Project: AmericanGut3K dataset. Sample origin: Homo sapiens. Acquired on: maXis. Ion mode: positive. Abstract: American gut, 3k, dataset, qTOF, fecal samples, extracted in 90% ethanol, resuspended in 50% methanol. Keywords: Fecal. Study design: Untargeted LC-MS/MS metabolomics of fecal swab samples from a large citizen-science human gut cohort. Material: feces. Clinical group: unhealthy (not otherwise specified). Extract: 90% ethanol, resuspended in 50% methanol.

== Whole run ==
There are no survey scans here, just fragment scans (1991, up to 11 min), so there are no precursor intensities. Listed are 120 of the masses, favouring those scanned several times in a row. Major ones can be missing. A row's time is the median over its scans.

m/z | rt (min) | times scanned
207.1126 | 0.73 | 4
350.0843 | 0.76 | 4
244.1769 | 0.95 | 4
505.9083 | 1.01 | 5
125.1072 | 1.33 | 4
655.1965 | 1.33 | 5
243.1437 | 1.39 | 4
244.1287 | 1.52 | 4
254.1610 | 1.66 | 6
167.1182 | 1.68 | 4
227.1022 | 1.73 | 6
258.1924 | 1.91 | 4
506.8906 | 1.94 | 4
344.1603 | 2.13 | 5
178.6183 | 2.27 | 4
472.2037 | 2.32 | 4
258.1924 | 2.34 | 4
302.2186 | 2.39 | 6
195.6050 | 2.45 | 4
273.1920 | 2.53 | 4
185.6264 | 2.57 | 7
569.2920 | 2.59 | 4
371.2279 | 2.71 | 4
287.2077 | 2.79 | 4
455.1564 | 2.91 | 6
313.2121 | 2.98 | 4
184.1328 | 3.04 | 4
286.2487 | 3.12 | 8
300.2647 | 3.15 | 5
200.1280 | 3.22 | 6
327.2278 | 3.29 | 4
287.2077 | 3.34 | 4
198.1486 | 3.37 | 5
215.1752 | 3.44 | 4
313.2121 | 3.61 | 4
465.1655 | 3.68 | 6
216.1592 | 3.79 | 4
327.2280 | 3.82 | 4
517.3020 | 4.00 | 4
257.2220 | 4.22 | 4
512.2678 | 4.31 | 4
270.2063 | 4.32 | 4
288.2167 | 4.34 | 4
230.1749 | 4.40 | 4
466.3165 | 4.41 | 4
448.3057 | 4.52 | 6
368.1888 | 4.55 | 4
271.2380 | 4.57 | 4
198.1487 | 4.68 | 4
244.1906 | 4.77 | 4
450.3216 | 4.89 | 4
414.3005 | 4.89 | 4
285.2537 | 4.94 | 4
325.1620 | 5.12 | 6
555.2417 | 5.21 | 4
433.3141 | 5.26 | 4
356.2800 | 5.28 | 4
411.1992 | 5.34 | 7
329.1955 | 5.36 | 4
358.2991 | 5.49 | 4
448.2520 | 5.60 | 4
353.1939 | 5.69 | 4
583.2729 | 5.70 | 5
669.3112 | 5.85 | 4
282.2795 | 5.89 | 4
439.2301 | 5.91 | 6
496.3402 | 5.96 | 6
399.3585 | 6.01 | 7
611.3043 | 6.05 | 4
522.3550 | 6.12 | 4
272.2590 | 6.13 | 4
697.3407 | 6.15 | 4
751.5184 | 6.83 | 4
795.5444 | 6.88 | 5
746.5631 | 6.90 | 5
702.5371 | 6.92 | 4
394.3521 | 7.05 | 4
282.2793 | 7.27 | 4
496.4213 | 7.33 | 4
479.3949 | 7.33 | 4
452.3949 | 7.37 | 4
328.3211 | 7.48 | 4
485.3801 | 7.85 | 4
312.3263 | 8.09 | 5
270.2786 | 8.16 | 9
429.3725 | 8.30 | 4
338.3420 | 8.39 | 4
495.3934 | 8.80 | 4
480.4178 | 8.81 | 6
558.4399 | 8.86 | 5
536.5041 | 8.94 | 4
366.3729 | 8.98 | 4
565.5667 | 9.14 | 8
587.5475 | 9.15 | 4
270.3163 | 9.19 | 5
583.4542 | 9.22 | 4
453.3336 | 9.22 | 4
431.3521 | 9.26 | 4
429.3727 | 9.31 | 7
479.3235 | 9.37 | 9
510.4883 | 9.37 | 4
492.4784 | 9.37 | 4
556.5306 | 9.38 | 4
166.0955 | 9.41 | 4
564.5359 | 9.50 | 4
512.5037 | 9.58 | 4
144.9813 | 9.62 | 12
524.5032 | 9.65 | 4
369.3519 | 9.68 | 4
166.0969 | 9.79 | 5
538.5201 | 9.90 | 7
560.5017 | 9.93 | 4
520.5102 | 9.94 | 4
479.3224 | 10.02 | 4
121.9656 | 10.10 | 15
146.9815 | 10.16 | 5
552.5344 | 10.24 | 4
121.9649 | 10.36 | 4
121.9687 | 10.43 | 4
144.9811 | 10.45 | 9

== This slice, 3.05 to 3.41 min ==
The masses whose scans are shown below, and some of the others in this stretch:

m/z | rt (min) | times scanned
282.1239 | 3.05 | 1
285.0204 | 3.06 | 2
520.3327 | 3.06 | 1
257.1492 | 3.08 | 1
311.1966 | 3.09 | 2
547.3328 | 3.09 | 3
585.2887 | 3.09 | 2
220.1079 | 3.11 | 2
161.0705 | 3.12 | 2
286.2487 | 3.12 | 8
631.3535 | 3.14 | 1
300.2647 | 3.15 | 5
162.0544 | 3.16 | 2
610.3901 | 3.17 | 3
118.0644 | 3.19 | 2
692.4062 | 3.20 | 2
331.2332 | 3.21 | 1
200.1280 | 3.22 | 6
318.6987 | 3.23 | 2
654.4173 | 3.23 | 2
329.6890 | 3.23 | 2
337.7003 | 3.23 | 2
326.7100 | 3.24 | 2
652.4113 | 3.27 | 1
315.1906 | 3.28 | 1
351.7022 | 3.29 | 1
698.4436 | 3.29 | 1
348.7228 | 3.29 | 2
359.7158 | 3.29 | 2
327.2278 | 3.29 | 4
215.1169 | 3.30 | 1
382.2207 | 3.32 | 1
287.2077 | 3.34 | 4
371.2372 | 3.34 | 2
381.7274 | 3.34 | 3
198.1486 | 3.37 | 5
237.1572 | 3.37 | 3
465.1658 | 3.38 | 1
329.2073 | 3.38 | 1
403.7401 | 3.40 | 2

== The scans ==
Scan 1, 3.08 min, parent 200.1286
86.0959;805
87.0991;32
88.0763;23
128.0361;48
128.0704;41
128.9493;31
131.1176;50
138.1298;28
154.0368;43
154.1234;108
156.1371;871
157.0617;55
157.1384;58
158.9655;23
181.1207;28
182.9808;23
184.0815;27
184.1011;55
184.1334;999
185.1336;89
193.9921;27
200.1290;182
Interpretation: The ion is C10H18NO3+. Estimated probability 0.98.
Assigned peaks:
  m/z 86.0959 C5H12N+
  m/z 128.0704 C6H10NO2+ (loss of C4H8O)
  m/z 156.1371 C9H18NO+ (loss of CO2)
  m/z 200.1290 C10H18NO3+ precursor

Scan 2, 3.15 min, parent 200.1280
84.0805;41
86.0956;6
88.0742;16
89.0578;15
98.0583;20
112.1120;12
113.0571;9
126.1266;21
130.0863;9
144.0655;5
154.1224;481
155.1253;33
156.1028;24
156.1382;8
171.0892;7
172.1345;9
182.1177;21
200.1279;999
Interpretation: The ion is C10H18NO3+. Estimated probability 1.00.
Assigned peaks:
  m/z 84.0805 C5H10N+
  m/z 126.1266 C8H16N+ (loss of C2H2O3)
  m/z 154.1224 C9H16NO+ (loss of CH2O2)
  m/z 182.1177 C10H16NO2+ (loss of H2O)
  m/z 200.1279 C10H18NO3+ precursor

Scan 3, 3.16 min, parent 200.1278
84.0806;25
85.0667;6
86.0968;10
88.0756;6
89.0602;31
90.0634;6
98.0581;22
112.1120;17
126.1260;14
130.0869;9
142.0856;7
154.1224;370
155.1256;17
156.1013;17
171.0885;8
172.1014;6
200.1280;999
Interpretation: The ion is C10H18NO3+. Estimated probability 1.00.
Assigned peaks:
  m/z 84.0806 C5H10N+
  m/z 89.0602 C4H9O2+
  m/z 112.1120 C7H14N+ (loss of C3H4O3)
  m/z 154.1224 C9H16NO+ (loss of CH2O2)
  m/z 156.1013 C8H14NO2+ (loss of C2H4O)
  m/z 200.1280 C10H18NO3+ precursor

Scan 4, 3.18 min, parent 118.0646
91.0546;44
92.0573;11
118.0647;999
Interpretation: The ion is C8H8N+. Estimated probability 0.98.
Assigned peaks:
  m/z 91.0546 C7H7+ (loss of HCN)
  m/z 118.0647 C8H8N+ precursor

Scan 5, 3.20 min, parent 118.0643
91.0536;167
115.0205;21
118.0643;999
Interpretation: The ion is C8H8N+. A better scan would help confirm this. Estimated probability 0.95.
Assigned peaks:
  m/z 91.0536 C7H7+ (loss of HCN)
  m/z 118.0643 C8H8N+ precursor

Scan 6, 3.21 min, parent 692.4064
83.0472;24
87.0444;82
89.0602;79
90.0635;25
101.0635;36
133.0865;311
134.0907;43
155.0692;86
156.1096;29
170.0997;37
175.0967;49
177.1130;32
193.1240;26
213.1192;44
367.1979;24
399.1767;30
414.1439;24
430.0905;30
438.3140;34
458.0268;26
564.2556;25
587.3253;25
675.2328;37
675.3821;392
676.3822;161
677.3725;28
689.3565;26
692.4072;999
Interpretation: Tentative composition C30H62NO16+. This ion alone may not settle the call. Estimated probability 0.77.
Assigned peaks:
  m/z 87.0444 C4H7O2+
  m/z 89.0602 C4H9O2+
  m/z 133.0865 C6H13O3+
  m/z 155.0692 C8H11O3+
  m/z 175.0967 C8H15O4+
  m/z 587.3253 C26H51O14+
  m/z 692.4072 C30H62NO16+ precursor

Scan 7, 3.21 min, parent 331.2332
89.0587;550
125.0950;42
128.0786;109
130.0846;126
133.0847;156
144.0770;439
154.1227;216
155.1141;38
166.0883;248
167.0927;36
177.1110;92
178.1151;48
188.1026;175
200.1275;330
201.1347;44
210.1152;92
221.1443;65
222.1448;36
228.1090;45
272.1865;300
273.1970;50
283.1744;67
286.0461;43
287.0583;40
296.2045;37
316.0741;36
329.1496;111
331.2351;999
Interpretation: Low-mass fragments fit 154.1227 C9H16NO+, 89.0587 C4H9O2+. Commonly read as 89.0587 (polyethylene glycol unit), though other structures fit. Ranked ion formulas (unconfirmed): C15H31N4O4+ 0.11. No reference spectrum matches.

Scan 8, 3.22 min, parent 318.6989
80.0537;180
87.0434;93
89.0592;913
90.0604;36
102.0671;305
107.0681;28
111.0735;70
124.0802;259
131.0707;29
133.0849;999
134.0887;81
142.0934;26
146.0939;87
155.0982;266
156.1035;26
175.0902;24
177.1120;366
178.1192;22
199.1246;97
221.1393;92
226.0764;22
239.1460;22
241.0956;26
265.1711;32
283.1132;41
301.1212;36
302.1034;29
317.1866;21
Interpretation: Low-mass fragments fit 89.0592 C4H9O2+, 87.0434 C4H7O2+. Commonly read as 89.0592 (polyethylene glycol unit), though other structures fit. No formula scored well. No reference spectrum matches.

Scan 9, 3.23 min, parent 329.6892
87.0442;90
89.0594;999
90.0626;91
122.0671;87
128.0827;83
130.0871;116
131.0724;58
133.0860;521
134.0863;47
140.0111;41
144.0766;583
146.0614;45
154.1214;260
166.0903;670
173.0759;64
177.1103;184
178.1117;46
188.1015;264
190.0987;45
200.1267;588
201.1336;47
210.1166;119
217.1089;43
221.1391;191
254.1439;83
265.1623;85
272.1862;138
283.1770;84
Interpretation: Low-mass fragments fit 89.0594 C4H9O2+, 87.0442 C4H7O2+. Commonly read as 89.0594 (polyethylene glycol unit), though other structures fit. No formula scored well. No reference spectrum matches.

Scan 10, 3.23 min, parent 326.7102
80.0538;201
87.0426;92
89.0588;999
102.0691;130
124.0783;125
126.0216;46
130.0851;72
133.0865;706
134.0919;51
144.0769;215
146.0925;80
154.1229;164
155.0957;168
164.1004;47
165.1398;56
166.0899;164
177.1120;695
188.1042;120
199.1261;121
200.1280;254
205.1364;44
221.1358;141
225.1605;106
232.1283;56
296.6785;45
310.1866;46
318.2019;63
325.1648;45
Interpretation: Low-mass fragments fit 89.0588 C4H9O2+. Commonly read as 89.0588 (polyethylene glycol unit), though other structures fit. No formula scored well. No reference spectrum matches.

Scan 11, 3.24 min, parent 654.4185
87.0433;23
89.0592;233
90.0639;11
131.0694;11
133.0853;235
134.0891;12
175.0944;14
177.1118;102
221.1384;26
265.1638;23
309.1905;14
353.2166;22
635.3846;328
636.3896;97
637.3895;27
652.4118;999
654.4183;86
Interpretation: Likely HO-PEG14-OH, OCCOCCOCCOCCOCCOCCOCCOCCOCCOCCOCCOCCOCCOCCO (C28H58O15, [M+NH4]+). What was isolated is the M+2 isotope of that ion. Estimated probability 0.71.

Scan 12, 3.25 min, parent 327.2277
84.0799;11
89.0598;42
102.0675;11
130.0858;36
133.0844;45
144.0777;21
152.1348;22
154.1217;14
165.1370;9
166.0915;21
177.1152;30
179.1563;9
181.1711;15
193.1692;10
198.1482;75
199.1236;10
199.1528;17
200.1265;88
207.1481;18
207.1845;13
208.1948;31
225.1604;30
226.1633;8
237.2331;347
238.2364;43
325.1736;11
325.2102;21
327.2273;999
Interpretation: Low-mass fragments fit 89.0598 C4H9O2+. Ranked ion formulas (unconfirmed): C17H31N2O4+ 0.43. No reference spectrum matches.

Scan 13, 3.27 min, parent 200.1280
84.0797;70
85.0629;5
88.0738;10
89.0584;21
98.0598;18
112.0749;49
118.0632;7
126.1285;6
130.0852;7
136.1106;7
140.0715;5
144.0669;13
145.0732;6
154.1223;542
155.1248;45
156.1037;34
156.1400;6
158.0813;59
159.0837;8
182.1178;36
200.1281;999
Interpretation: Ion C10H18NO3+, likely [M+H]+ of C10H17NO3; structure open. Estimated probability 0.88.
Assigned peaks:
  m/z 84.0797 C5H10N+
  m/z 112.0749 C6H10NO+ (loss of C4H8O2)
  m/z 154.1223 C9H16NO+ (loss of CH2O2)
  m/z 158.0813 C7H12NO3+ (loss of C3H6)
  m/z 182.1178 C10H16NO2+ (loss of H2O)
  m/z 200.1281 C10H18NO3+ precursor

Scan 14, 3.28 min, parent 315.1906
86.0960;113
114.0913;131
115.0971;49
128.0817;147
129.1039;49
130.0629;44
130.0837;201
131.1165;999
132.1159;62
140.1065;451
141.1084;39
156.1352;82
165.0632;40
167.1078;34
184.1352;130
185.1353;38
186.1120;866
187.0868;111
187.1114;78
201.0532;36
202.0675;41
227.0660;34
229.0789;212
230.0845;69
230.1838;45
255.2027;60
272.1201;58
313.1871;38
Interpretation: Low-mass fragments fit 114.0913 C6H12NO+, 86.0960 C5H12N+. No formula scored well. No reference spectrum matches.

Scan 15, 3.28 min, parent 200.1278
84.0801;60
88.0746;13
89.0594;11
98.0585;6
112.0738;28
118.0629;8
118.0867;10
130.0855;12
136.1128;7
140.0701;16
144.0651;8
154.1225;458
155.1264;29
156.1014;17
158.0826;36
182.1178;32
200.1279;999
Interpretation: The ion is C10H18NO3+. Estimated probability 1.00.
Assigned peaks:
  m/z 84.0801 C5H10N+
  m/z 154.1225 C9H16NO+ (loss of CH2O2)
  m/z 182.1178 C10H16NO2+ (loss of H2O)
  m/z 200.1279 C10H18NO3+ precursor

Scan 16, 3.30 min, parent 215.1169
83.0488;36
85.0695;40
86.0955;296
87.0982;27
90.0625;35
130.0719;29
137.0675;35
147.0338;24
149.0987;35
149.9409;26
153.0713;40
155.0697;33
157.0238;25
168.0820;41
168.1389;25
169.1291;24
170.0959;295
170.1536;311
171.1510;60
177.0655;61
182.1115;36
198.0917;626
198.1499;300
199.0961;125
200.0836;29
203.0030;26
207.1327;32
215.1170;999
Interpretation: The ion is C13H15N2O+. A better scan would help confirm this.

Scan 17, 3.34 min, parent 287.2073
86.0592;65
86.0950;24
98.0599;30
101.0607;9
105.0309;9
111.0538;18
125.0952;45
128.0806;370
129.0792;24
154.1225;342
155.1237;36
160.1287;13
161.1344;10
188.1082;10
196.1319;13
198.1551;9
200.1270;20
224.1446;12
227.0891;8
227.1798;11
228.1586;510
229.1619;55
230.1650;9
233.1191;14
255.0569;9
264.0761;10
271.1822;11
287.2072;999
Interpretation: Ranked ion formulas (unconfirmed): C13H27N4O3+ 0.83. If right, neutral C13H26N4O3, [M+H]+. If C13H27N4O3+: assigned product ions: 228.1586 C12H22NO3+, 154.1225 C9H16NO+, 128.0806 C5H10N3O+, 125.0952 C8H13O+, 98.0599 C5H8NO+, 86.0592 C4H8NO+. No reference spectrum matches.

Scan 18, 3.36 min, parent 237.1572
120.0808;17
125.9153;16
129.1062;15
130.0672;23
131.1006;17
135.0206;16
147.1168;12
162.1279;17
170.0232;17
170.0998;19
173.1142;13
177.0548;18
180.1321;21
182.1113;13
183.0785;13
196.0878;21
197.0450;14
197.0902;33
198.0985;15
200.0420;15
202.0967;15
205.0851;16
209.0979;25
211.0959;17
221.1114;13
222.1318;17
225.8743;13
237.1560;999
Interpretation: The ion is C11H22N2NaO2+. This ion alone may not settle the call.

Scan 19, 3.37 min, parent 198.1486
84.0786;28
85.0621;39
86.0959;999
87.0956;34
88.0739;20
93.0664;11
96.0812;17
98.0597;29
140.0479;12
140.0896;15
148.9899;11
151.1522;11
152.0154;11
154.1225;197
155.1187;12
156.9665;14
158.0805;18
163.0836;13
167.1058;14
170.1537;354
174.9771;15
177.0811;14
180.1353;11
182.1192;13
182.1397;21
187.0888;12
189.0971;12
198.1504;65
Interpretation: The ion is C11H20NO2+. Estimated probability 0.99.
Assigned peaks:
  m/z 86.0959 C5H12N+
  m/z 154.1225 C9H16NO+ (loss of C2H4O)
  m/z 170.1537 C10H20NO+ (loss of CO)
  m/z 198.1504 C11H20NO2+ precursor

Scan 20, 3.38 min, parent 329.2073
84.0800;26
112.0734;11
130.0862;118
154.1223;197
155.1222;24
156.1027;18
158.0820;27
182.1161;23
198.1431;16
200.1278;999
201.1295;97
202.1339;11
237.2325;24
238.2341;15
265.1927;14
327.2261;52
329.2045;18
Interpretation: Ion C16H29N2O5+, likely [M+H]+ of C16H28N2O5; structure open. Estimated probability 0.76.
Assigned peaks:
  m/z 130.0862 C6H12NO2+
  m/z 154.1223 C9H16NO+
  m/z 200.1278 C10H18NO3+
  m/z 329.2045 C16H29N2O5+ precursor

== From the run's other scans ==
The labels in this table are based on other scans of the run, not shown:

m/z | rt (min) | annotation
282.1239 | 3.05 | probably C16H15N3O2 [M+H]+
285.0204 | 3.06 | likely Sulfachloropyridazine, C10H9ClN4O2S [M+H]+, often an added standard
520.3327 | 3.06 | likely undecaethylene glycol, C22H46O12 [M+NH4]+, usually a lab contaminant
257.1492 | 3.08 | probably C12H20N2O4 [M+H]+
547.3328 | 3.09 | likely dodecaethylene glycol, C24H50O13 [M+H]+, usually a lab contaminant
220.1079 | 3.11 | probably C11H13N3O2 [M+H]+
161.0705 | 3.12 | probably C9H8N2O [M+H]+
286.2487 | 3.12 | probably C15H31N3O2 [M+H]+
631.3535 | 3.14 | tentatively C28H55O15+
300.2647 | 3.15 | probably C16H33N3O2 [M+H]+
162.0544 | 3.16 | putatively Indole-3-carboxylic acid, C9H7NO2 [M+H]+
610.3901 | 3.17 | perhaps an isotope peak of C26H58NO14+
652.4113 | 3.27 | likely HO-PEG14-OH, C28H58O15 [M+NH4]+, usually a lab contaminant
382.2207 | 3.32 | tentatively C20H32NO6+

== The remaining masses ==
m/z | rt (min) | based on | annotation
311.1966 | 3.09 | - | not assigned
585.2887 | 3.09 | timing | probably [M+K]+ of the molecule that gives 547.3328 (likely dodecaethylene glycol), usually a lab contaminant
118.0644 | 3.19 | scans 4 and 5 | C8H8N+
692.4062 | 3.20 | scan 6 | tentatively C30H62NO16+
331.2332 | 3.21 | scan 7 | not assigned
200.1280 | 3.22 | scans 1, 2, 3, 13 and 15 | probably C10H17NO3 [M+H]+
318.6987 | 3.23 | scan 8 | not assigned
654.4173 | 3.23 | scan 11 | perhaps an isotope peak of C28H62NO15+
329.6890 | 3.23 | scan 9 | not assigned
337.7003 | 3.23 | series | probably an ethoxylated polymer, in a series 44.026 Da apart in neutral mass
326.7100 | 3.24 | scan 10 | not assigned
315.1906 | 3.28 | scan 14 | not assigned
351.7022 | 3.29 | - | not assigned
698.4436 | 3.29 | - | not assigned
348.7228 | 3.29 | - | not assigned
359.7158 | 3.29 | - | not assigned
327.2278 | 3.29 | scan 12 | not assigned
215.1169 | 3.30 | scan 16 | probably C13H15N2O+
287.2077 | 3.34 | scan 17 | not assigned
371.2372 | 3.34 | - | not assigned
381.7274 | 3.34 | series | probably an ethoxylated polymer, in a series 44.026 Da apart in neutral mass
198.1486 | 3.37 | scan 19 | C11H20NO2+
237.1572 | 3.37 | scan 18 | probably C11H22N2NaO2+
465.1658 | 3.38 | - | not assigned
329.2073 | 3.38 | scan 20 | probably C16H28N2O5 [M+H]+
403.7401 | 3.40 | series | probably an ethoxylated polymer, in a series 44.026 Da apart in neutral mass

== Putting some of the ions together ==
- At 3.09 min, 2 masses probably come from one molecule, likely dodecaethylene glycol (C24H50O13), usually a lab contaminant: 547.3328 [M+H]+ and 585.2887 [M+K]+.